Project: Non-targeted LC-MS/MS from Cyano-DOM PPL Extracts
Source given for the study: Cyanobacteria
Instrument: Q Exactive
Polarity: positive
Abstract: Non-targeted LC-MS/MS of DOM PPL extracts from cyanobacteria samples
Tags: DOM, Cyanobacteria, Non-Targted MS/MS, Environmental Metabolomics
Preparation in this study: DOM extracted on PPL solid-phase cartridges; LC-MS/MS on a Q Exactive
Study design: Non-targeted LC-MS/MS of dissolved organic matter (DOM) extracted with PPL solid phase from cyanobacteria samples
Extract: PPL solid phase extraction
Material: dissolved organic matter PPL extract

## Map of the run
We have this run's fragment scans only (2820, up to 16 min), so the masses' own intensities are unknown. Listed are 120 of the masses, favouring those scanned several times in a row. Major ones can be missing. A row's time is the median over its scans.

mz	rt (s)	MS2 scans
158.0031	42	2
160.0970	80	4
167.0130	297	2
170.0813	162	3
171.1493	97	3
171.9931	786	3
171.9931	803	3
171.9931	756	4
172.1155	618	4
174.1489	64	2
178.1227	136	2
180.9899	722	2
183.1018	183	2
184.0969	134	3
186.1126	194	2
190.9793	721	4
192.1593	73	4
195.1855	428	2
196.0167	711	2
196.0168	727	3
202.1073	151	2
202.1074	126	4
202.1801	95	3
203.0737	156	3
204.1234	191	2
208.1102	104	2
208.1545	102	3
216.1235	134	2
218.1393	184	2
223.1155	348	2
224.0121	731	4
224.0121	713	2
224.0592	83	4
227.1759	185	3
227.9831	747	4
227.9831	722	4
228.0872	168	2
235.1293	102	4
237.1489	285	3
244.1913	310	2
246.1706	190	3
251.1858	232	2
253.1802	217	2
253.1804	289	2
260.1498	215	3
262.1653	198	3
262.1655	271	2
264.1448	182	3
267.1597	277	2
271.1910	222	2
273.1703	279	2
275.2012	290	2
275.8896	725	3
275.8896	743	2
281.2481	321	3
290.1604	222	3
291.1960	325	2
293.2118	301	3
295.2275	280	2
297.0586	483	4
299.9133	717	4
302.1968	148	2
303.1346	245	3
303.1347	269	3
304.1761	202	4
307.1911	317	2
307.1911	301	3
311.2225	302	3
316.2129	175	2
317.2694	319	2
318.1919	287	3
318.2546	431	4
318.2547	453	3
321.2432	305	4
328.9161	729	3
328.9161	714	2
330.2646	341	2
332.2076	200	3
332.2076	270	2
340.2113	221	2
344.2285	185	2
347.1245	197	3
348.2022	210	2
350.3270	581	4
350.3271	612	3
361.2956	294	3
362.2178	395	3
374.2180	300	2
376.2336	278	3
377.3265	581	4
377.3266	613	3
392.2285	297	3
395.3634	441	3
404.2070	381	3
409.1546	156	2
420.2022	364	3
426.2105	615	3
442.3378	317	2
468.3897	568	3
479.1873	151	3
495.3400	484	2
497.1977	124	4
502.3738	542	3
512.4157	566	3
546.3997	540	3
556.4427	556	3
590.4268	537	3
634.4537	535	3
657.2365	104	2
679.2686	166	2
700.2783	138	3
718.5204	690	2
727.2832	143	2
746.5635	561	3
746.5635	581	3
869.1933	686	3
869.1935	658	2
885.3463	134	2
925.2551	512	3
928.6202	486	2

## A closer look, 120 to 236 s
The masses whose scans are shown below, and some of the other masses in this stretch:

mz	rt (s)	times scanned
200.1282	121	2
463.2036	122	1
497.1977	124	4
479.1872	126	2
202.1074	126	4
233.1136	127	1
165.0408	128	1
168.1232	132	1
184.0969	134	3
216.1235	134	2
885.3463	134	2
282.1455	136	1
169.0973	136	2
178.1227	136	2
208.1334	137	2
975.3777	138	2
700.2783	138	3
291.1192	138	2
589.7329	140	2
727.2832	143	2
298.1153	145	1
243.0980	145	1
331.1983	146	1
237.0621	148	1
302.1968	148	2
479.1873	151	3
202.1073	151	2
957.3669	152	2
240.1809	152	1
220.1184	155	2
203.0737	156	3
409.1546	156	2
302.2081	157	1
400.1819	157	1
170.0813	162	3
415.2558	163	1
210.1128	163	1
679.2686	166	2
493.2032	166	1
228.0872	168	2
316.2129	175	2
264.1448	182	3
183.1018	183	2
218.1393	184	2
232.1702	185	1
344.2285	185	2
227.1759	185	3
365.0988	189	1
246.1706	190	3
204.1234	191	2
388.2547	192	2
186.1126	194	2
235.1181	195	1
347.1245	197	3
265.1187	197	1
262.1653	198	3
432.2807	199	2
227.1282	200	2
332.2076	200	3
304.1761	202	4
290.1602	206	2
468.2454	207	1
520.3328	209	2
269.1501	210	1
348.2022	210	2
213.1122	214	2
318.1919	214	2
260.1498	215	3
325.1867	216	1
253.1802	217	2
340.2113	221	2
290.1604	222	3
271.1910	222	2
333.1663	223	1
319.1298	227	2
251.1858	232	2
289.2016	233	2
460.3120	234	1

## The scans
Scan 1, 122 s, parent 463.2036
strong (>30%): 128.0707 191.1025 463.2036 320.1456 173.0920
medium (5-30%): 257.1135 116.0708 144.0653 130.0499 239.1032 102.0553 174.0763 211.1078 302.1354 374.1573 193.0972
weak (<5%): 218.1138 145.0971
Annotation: Ion C18H31N4O10+, likely [M+H]+ of C18H30N4O10; structure open. (p = 0.97).
Peak assignments:
- m/z 102.0553 C4H8NO2+
- m/z 116.0708 C5H10NO2+
- m/z 128.0707 C6H10NO2+
- m/z 130.0499 C5H8NO3+
- m/z 144.0653 C6H10NO3+
- m/z 173.0920 C7H13N2O3+
- m/z 174.0763 C7H12NO4+
- m/z 191.1025 C7H15N2O4+
- m/z 193.0972 C10H13N2O2+
- m/z 211.1078 C10H15N2O3+
- m/z 239.1032 C11H15N2O4+
- m/z 257.1135 C11H17N2O5+
- m/z 302.1354 C12H20N3O6+
- m/z 320.1456 C12H22N3O7+
- m/z 463.2036 precursor
Candidates for C18H30N4O10 [M+H]+, with the chance of each:
- 22% CC(O)C(=O)NC(C)C(=O)NC(CCC(=O)NC(CCCC(N)C(=O)O)C(=O)O)C(=O)O (in silico)
- 78% not listed

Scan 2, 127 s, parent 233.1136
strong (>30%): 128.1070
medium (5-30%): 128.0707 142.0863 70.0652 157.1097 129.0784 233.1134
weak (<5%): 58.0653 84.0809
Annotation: Ion formula probably C9H17N2O5+. (p = 0.61).
Peak assignments:
- m/z 70.0652 C4H8N+
- m/z 128.0707 C6H10NO2+
- m/z 128.1070 C7H14NO+
- m/z 142.0863 C7H12NO2+
- m/z 233.1134 precursor
Candidates for C9H16N2O5 [M+H]+, with the chance of each:
- 10% 4-nitrooxybutyl (2S)-pyrrolidine-2-carboxylate, O=C(OCCCCO[N+](=O)[O-])C1CCCN1
- 90% not listed

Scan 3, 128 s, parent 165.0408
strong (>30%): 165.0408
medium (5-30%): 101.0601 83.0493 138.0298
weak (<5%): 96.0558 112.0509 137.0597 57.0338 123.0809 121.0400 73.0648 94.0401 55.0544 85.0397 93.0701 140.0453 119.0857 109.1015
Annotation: Ion formula C6H5N4O2+; adduct and structure open.

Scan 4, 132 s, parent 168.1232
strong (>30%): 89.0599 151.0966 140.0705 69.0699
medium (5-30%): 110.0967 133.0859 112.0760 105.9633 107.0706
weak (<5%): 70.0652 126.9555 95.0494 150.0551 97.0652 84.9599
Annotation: Ion C6H18NO4+, likely [M+NH4]+ of C6H14O4; structure open. (p = 0.99).
Peak assignments:
- m/z 69.0699 C5H9+
- m/z 89.0599 C4H9O2+
- m/z 107.0706 C4H11O3+
- m/z 133.0859 C6H13O3+
- m/z 151.0966 C6H15O4+
Candidates for C6H14O4 [M+NH4]+, with the chance of each:
- 30% Triethylene glycol, OCCOCCOCCO
- 70% not listed

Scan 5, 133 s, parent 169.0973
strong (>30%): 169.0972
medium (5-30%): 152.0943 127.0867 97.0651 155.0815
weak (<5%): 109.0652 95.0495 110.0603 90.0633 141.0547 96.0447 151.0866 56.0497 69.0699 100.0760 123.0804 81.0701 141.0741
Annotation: Ion C8H13N2O2+, likely [M+H]+ of C8H12N2O2; structure open. (p = 0.88).
Peak assignments:
- m/z 56.0497 C3H6N+
- m/z 69.0699 C5H9+
- m/z 81.0701 C6H9+
- m/z 95.0495 C6H7O+
- m/z 96.0447 C5H6NO+
- m/z 97.0651 C6H9O+
- m/z 100.0760 C5H10NO+
- m/z 109.0652 C7H9O+
- m/z 110.0603 C6H8NO+
- m/z 127.0867 C6H11N2O+
- m/z 151.0866 C8H11N2O+
- m/z 152.0943 C8H12N2O+•
- m/z 155.0815 C7H11N2O2+
- m/z 169.0972 precursor
Candidates for C8H12N2O2 [M+H]+, with the chance of each:
- 18% 2,3,5,6-tetramethyl-4-oxidopyrazin-1-ium 1-oxide, Cc1c(C)[n+](=O)c(C)c(C)n1[O-]
- 3% 6-ethyl-4-methoxy-2-methyl-1-oxidopyrimidin-1-ium, CCc1cc(OC)nc(C)[n+]1[O-]
- 79% not listed

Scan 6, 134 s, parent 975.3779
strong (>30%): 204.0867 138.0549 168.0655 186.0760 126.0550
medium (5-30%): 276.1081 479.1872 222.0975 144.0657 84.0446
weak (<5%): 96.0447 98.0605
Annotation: Tentatively CC(=O)NC1C(O)OC(CO)C(OC2OC(CO)C(OC3OC(CO)C(OC4OC(CO)C(O)C(OC(C)C(=O)O)C4NC(C)=O)C(O)C3NC(C)=O)C(OC(C)C(=O)O)C2NC(C)=O)C1O or a related isomer (C38H62N4O25, [M+H]+). (p = 0.51). Class: Organooxygen compounds.
Peak assignments:
- m/z 84.0446 C4H6NO+
- m/z 96.0447 C5H6NO+
- m/z 126.0550 C6H8NO2+
- m/z 138.0549 C7H8NO2+
- m/z 144.0657 C6H10NO3+
- m/z 168.0655 C8H10NO3+
- m/z 186.0760 C8H12NO4+
- m/z 204.0867 C8H14NO5+
- m/z 222.0975 C8H16NO6+
- m/z 276.1081 C11H18NO7+
Candidates for C38H62N4O25 [M+H]+, with the chance of each:
- 25% CC(=O)NC1C(O)OC(CO)C(OC2OC(CO)C(OC3OC(CO)C(OC4OC(CO)C(O)C(OC(C)C(=O)O)C4NC(C)=O)C(O)C3NC(C)=O)C(OC(C)C(=O)O)C2NC(C)=O)C1O
- 20% opyranose, CC(=O)NC1C(OC2C(CO)OC(OC3C(CO)OC(OC4C(CO)OC(O)C(NC(C)=O)C4OC(C)C(=O)O)C(NC(C)=O)C3O)C(NC(C)=O)C2OC(C)C(=O)O)OC(CO)C(O)C1O
- 9% CC(=O)NC1C(O)OC(CO)C(OC2OC(CO)C(OC3OC(CO)C(OC4OC(CO)C(O)C(OC(=O)C(C)O)C4NC(C)=O)C(O)C3NC(C)=O)C(OC(=O)C(C)O)C2NC(C)=O)C1O
- 46% not listed

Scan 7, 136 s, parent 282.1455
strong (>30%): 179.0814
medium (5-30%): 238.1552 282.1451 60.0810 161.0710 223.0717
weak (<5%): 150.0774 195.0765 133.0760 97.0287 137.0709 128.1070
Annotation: Ion formula probably C13H20N3O4+. (p = 0.67).
Peak assignments:
- m/z 60.0810 C3H10N+
- m/z 161.0710 C9H9N2O+
- m/z 179.0814 C9H11N2O2+
- m/z 223.0717 C10H11N2O4+
- m/z 238.1552 C12H20N3O2+
- m/z 282.1451 precursor

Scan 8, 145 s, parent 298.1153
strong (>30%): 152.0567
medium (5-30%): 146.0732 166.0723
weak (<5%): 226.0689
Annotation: Ion formula C11H16N5O5+; adduct and structure open. (p = 0.95).
Peak assignments:
- m/z 152.0567 C5H6N5O+
- m/z 166.0723 C6H8N5O+

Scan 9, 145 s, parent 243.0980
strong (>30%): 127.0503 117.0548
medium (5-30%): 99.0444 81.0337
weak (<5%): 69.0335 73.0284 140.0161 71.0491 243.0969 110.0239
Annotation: [M+H]+ of Thymidine (C10H14N2O5); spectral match. Cc1cn(C2CC(O)C(CO)O2)c(=O)nc1O.
Peak assignments:
- m/z 69.0335 C4H5O+
- m/z 71.0491 C4H7O+
- m/z 73.0284 C3H5O2+
- m/z 81.0337 C5H5O+
- m/z 99.0444 C5H7O2+
- m/z 110.0239 C5H4NO2+
- m/z 117.0548 C5H9O3+ from *C1CC(O)C(CO)O1
- m/z 127.0503 C5H7N2O2+ from *n1cc(C)c(O)nc1=O
- m/z 243.0969 precursor

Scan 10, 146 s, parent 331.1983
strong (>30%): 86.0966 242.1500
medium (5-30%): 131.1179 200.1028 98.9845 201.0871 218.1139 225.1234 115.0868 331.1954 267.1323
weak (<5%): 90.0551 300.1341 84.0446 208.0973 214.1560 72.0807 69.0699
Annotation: Ion C14H27N4O5+, likely [M+H]+ of C14H26N4O5; structure open. (p = 0.98).
Peak assignments:
- m/z 84.0446 C4H6NO+
- m/z 86.0966 C5H12N+
- m/z 90.0551 C3H8NO2+
- m/z 115.0868 C5H11N2O+
- m/z 131.1179 C6H15N2O+
- m/z 200.1028 C8H14N3O3+
- m/z 201.0871 C8H13N2O4+
- m/z 208.0973 C11H14NO3+
- m/z 218.1139 C8H16N3O4+
- m/z 225.1234 C11H17N2O3+
- m/z 242.1500 C11H20N3O3+
- m/z 331.1954 precursor
Candidates for C14H26N4O5 [M+H]+, with the chance of each:
- 16% Leu-Gln-Ala, CC(C)CC(N)C(=O)NC(CCC(N)=O)C(=O)NC(C)C(=O)O
- 13% Ile-Gln-Ala, CCC(C)C(N)C(=O)NC(CCC(N)=O)C(=O)NC(C)C(=O)O
- 71% not listed

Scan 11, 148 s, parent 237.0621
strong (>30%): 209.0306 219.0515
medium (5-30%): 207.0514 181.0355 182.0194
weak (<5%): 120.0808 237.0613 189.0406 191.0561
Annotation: Ion C9H9N4O4+, likely [M+H]+ of C9H8N4O4; structure open. (p = 0.97). Class: Pteridines and derivatives.
Peak assignments:
- m/z 181.0355 C6H5N4O3+
- m/z 182.0194 C6H4N3O4+
- m/z 207.0514 C8H7N4O3+
- m/z 209.0306 C7H5N4O4+
- m/z 219.0515 C9H7N4O3+
- m/z 237.0613 precursor

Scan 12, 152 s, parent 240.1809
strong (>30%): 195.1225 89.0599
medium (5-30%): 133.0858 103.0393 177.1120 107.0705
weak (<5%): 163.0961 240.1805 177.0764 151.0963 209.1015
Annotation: Ion C10H26NO5+, likely [M+NH4]+ of C10H22O5; structure open. (p = 0.93). Class: Organooxygen compounds.
Peak assignments:
- m/z 89.0599 C4H9O2+
- m/z 103.0393 C4H7O3+
- m/z 107.0705 C4H11O3+
- m/z 163.0961 C7H15O4+
- m/z 177.1120 C8H17O4+
- m/z 195.1225 C8H19O5+
- m/z 240.1805 precursor
Candidates for C10H22O5 [M+NH4]+, with the chance of each:
- 41% 3,6,9,12-Tetraoxatetradecan-1-ol, CCOCCOCCOCCOCCO
- 59% not listed

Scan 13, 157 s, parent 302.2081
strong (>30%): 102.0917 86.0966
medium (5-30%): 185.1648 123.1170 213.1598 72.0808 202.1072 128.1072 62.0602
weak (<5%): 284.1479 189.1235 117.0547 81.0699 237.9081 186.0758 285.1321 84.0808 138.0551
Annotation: Ion C14H28N3O4+, likely [M+H]+ of C14H27N3O4; structure open. (p = 0.97).
Peak assignments:
- m/z 62.0602 C2H8NO+
- m/z 72.0808 C4H10N+
- m/z 81.0699 C6H9+
- m/z 86.0966 C5H12N+
- m/z 102.0917 C5H12NO+
- m/z 117.0547 C5H9O3+
- m/z 123.1170 C9H15+
- m/z 128.1072 C7H14NO+
- m/z 185.1648 C10H21N2O+
- m/z 186.0758 C8H12NO4+
- m/z 189.1235 C8H17N2O3+
- m/z 202.1072 C9H16NO4+
- m/z 213.1598 C11H21N2O2+

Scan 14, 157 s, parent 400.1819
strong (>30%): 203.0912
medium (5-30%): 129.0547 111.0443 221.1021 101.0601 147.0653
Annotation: Ion C15H30NO11+, likely [M+NH4]+ of C15H26O11; structure open. (p = 1.00).
Peak assignments:
- m/z 101.0601 C5H9O2+
- m/z 111.0443 C6H7O2+
- m/z 129.0547 C6H9O3+
- m/z 147.0653 C6H11O4+
- m/z 203.0912 C9H15O5+
- m/z 221.1021 C9H17O6+

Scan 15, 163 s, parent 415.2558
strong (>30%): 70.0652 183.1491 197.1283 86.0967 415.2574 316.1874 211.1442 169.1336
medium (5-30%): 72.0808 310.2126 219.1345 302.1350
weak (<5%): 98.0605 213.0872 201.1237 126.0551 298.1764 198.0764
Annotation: Ion C19H35N4O6+, likely [M+H]+ of C19H34N4O6; structure open. (p = 0.99).
Peak assignments:
- m/z 70.0652 C4H8N+
- m/z 72.0808 C4H10N+
- m/z 86.0967 C5H12N+
- m/z 98.0605 C5H8NO+
- m/z 169.1336 C9H17N2O+
- m/z 183.1491 C10H19N2O+
- m/z 197.1283 C10H17N2O2+
- m/z 211.1442 C11H19N2O2+
- m/z 219.1345 C9H19N2O4+
- m/z 302.1350 C12H20N3O6+
- m/z 310.2126 C16H28N3O3+
- m/z 316.1874 C14H26N3O5+
- m/z 415.2574 precursor

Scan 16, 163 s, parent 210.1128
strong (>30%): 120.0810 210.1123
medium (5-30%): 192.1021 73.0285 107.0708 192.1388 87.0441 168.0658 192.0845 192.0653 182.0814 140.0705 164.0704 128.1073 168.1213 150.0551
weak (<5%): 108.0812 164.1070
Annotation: Ion C11H16NO3+, likely [M+H]+ of C11H15NO3; structure open. (p = 0.91).
Peak assignments:
- m/z 73.0285 C3H5O2+
- m/z 87.0441 C4H7O2+
- m/z 107.0708 C4H11O3+
- m/z 108.0812 C7H10N+
- m/z 120.0810 C8H10N+
- m/z 128.1073 C7H14NO+
- m/z 140.0705 C7H10NO2+
- m/z 150.0551 C8H8NO2+
- m/z 164.0704 C9H10NO2+
- m/z 164.1070 C10H14NO+
- m/z 168.0658 C8H10NO3+
- m/z 182.0814 C9H12NO3+
- m/z 192.1021 C11H14NO2+
- m/z 210.1123 precursor

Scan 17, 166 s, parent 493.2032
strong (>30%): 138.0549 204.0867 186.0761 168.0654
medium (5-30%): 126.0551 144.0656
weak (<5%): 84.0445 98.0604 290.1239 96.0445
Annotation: Ion C20H33N2O12+, likely [M+H]+ of C20H32N2O12; structure open. (p = 0.93).
Peak assignments:
- m/z 84.0445 C4H6NO+
- m/z 126.0551 C6H8NO2+
- m/z 138.0549 C7H8NO2+
- m/z 144.0656 C6H10NO3+
- m/z 168.0654 C8H10NO3+
- m/z 186.0761 C8H12NO4+
- m/z 204.0867 C8H14NO5+

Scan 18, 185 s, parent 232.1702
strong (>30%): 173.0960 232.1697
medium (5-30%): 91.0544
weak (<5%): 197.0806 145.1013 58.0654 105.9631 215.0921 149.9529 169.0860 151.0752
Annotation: Ion formula C15H22NO+; adduct and structure open. (p = 1.00).
Peak assignments:
- m/z 91.0544 C7H7+
- m/z 173.0960 C12H13O+
- m/z 232.1697 precursor

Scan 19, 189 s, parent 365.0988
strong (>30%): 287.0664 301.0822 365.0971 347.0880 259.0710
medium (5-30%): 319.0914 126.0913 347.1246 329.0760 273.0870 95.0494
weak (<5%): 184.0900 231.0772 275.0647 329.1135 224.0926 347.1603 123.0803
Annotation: Ion C16H17N2O8+, likely [M+H]+ of C16H16N2O8; structure open. (p = 0.80).
Peak assignments:
- m/z 95.0494 C6H7O+
- m/z 126.0913 C7H12NO+
- m/z 224.0926 C11H14NO4+
- m/z 231.0772 C12H11N2O3+
- m/z 259.0710 C13H11N2O4+
- m/z 273.0870 C14H13N2O4+
- m/z 287.0664 C14H11N2O5+
- m/z 301.0822 C15H13N2O5+
- m/z 319.0914 C15H15N2O6+
- m/z 329.0760 C16H13N2O6+
- m/z 347.0880 C16H15N2O7+
- m/z 365.0971 precursor

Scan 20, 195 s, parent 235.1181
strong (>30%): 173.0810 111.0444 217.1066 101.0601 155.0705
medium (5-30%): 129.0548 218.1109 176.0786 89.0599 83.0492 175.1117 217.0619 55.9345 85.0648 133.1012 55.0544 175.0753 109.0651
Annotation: Ion C10H19O6+, likely [M+H]+ of C10H18O6; structure open. (p = 0.99).
Peak assignments:
- m/z 55.0544 C4H7+
- m/z 83.0492 C5H7O+
- m/z 85.0648 C5H9O+
- m/z 89.0599 C4H9O2+
- m/z 101.0601 C5H9O2+
- m/z 109.0651 C7H9O+
- m/z 111.0444 C6H7O2+
- m/z 129.0548 C6H9O3+
- m/z 155.0705 C8H11O3+
- m/z 173.0810 C8H13O4+
- m/z 217.1066 C10H17O5+
Candidates for C10H18O6 [M+H]+, with the chance of each:
- 10% 6-[2-(2-hydroxyethoxy)ethoxy]-6-oxohexanoic acid, O=C(O)CCCCC(=O)OCCOCCO
- 7% bis(2-hydroxyethyl) hexanedioate, O=C(CCCCC(=O)OCCO)OCCO
- 83% not listed

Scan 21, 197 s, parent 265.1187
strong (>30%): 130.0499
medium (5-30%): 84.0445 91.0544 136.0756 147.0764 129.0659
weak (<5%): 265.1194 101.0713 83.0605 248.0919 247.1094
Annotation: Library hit: Phenylacetylglutamine; C13H16N2O4; [M+H]+; C(CC(N=C(O)Cc1ccccc1)C(=O)O)C(=N)O.
Peak assignments:
- m/z 83.0605 C4H7N2+
- m/z 84.0445 C4H6NO+
- m/z 91.0544 C7H7+ benzyl/tropylium
- m/z 101.0713 C4H9N2O+
- m/z 129.0659 C5H9N2O2+
- m/z 130.0499 C5H8NO3+ from *C(CCC(=N)O)C(=O)O
- m/z 136.0756 C8H10NO+ from *N=C(O)Cc1ccccc1
- m/z 147.0764 C5H11N2O3+
- m/z 248.0919 C13H14NO4+
- m/z 265.1194 precursor

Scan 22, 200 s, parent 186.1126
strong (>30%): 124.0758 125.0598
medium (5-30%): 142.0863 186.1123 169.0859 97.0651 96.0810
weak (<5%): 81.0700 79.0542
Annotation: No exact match. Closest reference: pantothenic acid, CC(C)(CO)C(O)C(=O)NCCC(=O)O ([M+H-2H2O]+ 184.0968), shifted by +2.0157 (+H2). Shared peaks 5, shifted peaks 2. That gives C9H16NO3+. The link is tentative.
Peak assignments:
- m/z 79.0542 C6H7+
- m/z 81.0700 C6H9+
- m/z 96.0810 C6H10N+
- m/z 97.0651 C6H9O+
- m/z 124.0758 C7H10NO+
- m/z 142.0863 C7H12NO2+
- m/z 186.1123 precursor

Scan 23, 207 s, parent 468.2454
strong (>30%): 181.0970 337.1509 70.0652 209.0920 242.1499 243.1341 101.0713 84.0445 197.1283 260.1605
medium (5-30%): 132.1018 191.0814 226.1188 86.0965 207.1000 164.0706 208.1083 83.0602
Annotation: Ion C21H34N5O7+, likely [M+H]+ of C21H33N5O7; structure open. (p = 0.94).
Peak assignments:
- m/z 70.0652 C4H8N+
- m/z 83.0602 C4H7N2+
- m/z 84.0445 C4H6NO+
- m/z 86.0965 C5H12N+
- m/z 101.0713 C4H9N2O+
- m/z 132.1018 C6H14NO2+
- m/z 164.0706 C9H10NO2+
- m/z 181.0970 C9H13N2O2+
- m/z 191.0814 C10H11N2O2+
- m/z 197.1283 C10H17N2O2+
- m/z 207.1000 C10H13N3O2+•
- m/z 208.1083 C10H14N3O2+
- m/z 209.0920 C10H13N2O3+
- m/z 226.1188 C10H16N3O3+
- m/z 242.1499 C11H20N3O3+
- m/z 243.1341 C11H19N2O4+
- m/z 260.1605 C11H22N3O4+
- m/z 337.1509 C15H21N4O5+

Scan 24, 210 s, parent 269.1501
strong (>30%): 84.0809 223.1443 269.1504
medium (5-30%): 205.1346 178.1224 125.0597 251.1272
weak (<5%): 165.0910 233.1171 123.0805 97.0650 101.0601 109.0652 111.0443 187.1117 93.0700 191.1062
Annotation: Ion C13H21N2O4+, likely [M+H]+ of C13H20N2O4; structure open. (p = 0.93). Class: Carboxylic acids and derivatives.
Peak assignments:
- m/z 84.0809 C5H10N+
- m/z 125.0597 C7H9O2+
- m/z 165.0910 C10H13O2+
- m/z 178.1224 C11H16NO+
- m/z 205.1346 C12H17N2O+
- m/z 223.1443 C12H19N2O2+
- m/z 269.1504 precursor
Candidates for C13H20N2O4 [M+H]+, with the chance of each:
- 10% C#CC1CCOC1C(=O)NCCCCC(N)C(=O)O
- 90% not listed

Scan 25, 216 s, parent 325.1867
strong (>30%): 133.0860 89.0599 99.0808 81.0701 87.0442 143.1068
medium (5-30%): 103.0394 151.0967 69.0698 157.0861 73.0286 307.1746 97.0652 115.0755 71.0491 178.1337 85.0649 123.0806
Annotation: Ion C14H29O8+, likely [M+H]+ of C14H28O8; structure open. (p = 0.94).
Peak assignments:
- m/z 69.0698 C5H9+
- m/z 71.0491 C4H7O+
- m/z 73.0286 C3H5O2+
- m/z 81.0701 C6H9+
- m/z 85.0649 C5H9O+
- m/z 87.0442 C4H7O2+
- m/z 89.0599 C4H9O2+
- m/z 97.0652 C6H9O+
- m/z 99.0808 C6H11O+
- m/z 103.0394 C4H7O3+
- m/z 115.0755 C6H11O2+
- m/z 123.0806 C8H11O+
- m/z 133.0860 C6H13O3+
- m/z 143.1068 C8H15O2+
- m/z 151.0967 C6H15O4+
- m/z 157.0861 C8H13O3+
- m/z 307.1746 C14H27O7+

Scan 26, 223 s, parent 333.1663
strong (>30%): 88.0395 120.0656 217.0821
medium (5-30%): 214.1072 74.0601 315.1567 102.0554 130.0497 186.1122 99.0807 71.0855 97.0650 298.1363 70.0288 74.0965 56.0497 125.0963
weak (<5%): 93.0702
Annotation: Ion C14H25N2O7+, likely [M+H]+ of C14H24N2O7; structure open. (p = 0.98).
Peak assignments:
- m/z 56.0497 C3H6N+
- m/z 70.0288 C3H4NO+
- m/z 71.0855 C5H11+
- m/z 74.0601 C3H8NO+
- m/z 74.0965 C4H12N+
- m/z 88.0395 C3H6NO2+
- m/z 93.0702 C7H9+
- m/z 97.0650 C6H9O+
- m/z 99.0807 C6H11O+
- m/z 102.0554 C4H8NO2+
- m/z 120.0656 C4H10NO3+
- m/z 125.0963 C8H13O+
- m/z 130.0497 C5H8NO3+
- m/z 186.1122 C9H16NO3+
- m/z 214.1072 C10H16NO4+
- m/z 217.0821 C8H13N2O5+
- m/z 315.1567 C14H23N2O6+
Candidates for C14H24N2O7 [M+H]+, with the chance of each:
- 19% CCCCCC(=O)NC(CC(=O)O)C(=O)NC(C(=O)O)C(C)O (in silico)
- 81% not listed

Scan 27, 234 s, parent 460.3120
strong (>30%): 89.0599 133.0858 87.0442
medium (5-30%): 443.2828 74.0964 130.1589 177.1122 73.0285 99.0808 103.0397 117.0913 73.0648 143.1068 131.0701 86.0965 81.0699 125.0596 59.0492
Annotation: Ion formula C20H46NO10+; adduct and structure open. A better scan would help confirm this. (p = 0.95).
Peak assignments:
- m/z 59.0492 C3H7O+
- m/z 73.0285 C3H5O2+
- m/z 73.0648 C4H9O+
- m/z 81.0699 C6H9+
- m/z 87.0442 C4H7O2+
- m/z 89.0599 C4H9O2+
- m/z 99.0808 C6H11O+
- m/z 103.0397 C4H7O3+
- m/z 117.0913 C6H13O2+
- m/z 125.0596 C7H9O2+
- m/z 131.0701 C6H11O3+
- m/z 133.0858 C6H13O3+
- m/z 143.1068 C8H15O2+
- m/z 177.1122 C8H17O4+

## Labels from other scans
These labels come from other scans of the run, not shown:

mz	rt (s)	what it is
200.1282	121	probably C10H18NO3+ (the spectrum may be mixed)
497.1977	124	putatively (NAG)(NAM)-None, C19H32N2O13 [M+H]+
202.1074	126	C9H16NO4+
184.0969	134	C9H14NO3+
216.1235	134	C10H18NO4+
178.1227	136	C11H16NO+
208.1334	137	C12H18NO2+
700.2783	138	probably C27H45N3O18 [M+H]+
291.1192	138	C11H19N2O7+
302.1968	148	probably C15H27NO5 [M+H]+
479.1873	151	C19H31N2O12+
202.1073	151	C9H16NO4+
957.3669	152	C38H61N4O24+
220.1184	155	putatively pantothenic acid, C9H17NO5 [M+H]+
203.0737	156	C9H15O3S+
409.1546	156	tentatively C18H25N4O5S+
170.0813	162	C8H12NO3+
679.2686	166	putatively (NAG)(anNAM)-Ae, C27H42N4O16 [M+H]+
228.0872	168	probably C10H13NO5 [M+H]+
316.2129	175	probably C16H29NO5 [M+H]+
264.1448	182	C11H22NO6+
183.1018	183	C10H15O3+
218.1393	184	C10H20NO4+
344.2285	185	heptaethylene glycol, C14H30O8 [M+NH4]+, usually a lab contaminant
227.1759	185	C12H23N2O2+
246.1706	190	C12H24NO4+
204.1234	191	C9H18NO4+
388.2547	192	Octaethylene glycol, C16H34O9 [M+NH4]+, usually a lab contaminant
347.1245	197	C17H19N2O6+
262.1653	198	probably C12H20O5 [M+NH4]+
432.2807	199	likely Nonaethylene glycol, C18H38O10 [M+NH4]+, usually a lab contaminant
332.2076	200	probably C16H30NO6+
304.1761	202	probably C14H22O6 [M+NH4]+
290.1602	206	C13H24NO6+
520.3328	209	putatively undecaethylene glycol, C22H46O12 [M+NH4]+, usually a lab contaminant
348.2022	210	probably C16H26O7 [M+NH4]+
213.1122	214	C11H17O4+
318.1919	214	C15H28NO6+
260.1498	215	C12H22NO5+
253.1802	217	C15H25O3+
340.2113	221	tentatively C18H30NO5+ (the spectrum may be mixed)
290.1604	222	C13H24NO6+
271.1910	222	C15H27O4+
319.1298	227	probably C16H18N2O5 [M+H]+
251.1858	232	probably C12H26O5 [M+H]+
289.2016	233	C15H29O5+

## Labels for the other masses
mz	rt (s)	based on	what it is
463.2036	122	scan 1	probably C18H30N4O10 [M+H]+
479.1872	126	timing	probably [M+H-H2O]+ of the molecule that gives 497.1977 (putatively (NAG)(NAM)-None)
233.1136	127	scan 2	tentatively C9H17N2O5+
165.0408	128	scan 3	probably C6H5N4O2+
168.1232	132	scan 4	probably C6H14O4 [M+NH4]+
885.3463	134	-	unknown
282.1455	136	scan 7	tentatively C13H20N3O4+
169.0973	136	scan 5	probably C8H12N2O2 [M+H]+
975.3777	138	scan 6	tentatively CC(=O)NC1C(O)OC(CO)C(OC2OC(CO)C(OC3OC(CO)C(OC4OC(CO)C(O)C(OC(C)C(=O)O)C4NC(C)=O)C(O)C3NC(C)=O)C(OC(C)C(=O)O)C2NC(C)=O)C1O or an isomer, C38H62N4O25 [M+H]+
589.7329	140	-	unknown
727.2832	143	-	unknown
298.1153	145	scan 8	C11H16N5O5+
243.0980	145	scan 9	putatively Thymidine, C10H14N2O5 [M+H]+
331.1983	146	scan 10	probably C14H26N4O5 [M+H]+
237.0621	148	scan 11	probably C9H8N4O4 [M+H]+
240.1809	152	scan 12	probably C10H22O5 [M+NH4]+
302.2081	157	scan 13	probably C14H27N3O4 [M+H]+
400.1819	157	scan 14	probably C15H26O11 [M+NH4]+
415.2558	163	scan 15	probably C19H34N4O6 [M+H]+
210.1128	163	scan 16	probably C11H15NO3 [M+H]+
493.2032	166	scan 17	probably C20H32N2O12 [M+H]+
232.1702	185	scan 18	C15H22NO+
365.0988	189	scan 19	probably C16H16N2O8 [M+H]+
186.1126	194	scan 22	C9H16NO3+
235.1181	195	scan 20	probably C10H18O6 [M+H]+
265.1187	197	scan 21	putatively Phenylacetylglutamine, C13H16N2O4 [M+H]+
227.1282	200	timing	probably [M+H-H2O]+ of the molecule that gives 262.1653 (C12H20O5)
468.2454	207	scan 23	probably C21H33N5O7 [M+H]+
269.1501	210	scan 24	probably C13H20N2O4 [M+H]+
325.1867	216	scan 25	probably C14H28O8 [M+H]+
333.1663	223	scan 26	probably C14H24N2O7 [M+H]+
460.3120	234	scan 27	probably C20H46NO10+

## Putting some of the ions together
- At 124 s, 2 masses probably come from one molecule, putatively (NAG)(NAM)-None (C19H32N2O13): 497.1977 [M+H]+ and 479.1872 [M+H-H2O]+.
- At 198 s, 2 masses probably come from one molecule, C12H20O5: 262.1653 [M+NH4]+ and 227.1282 [M+H-H2O]+.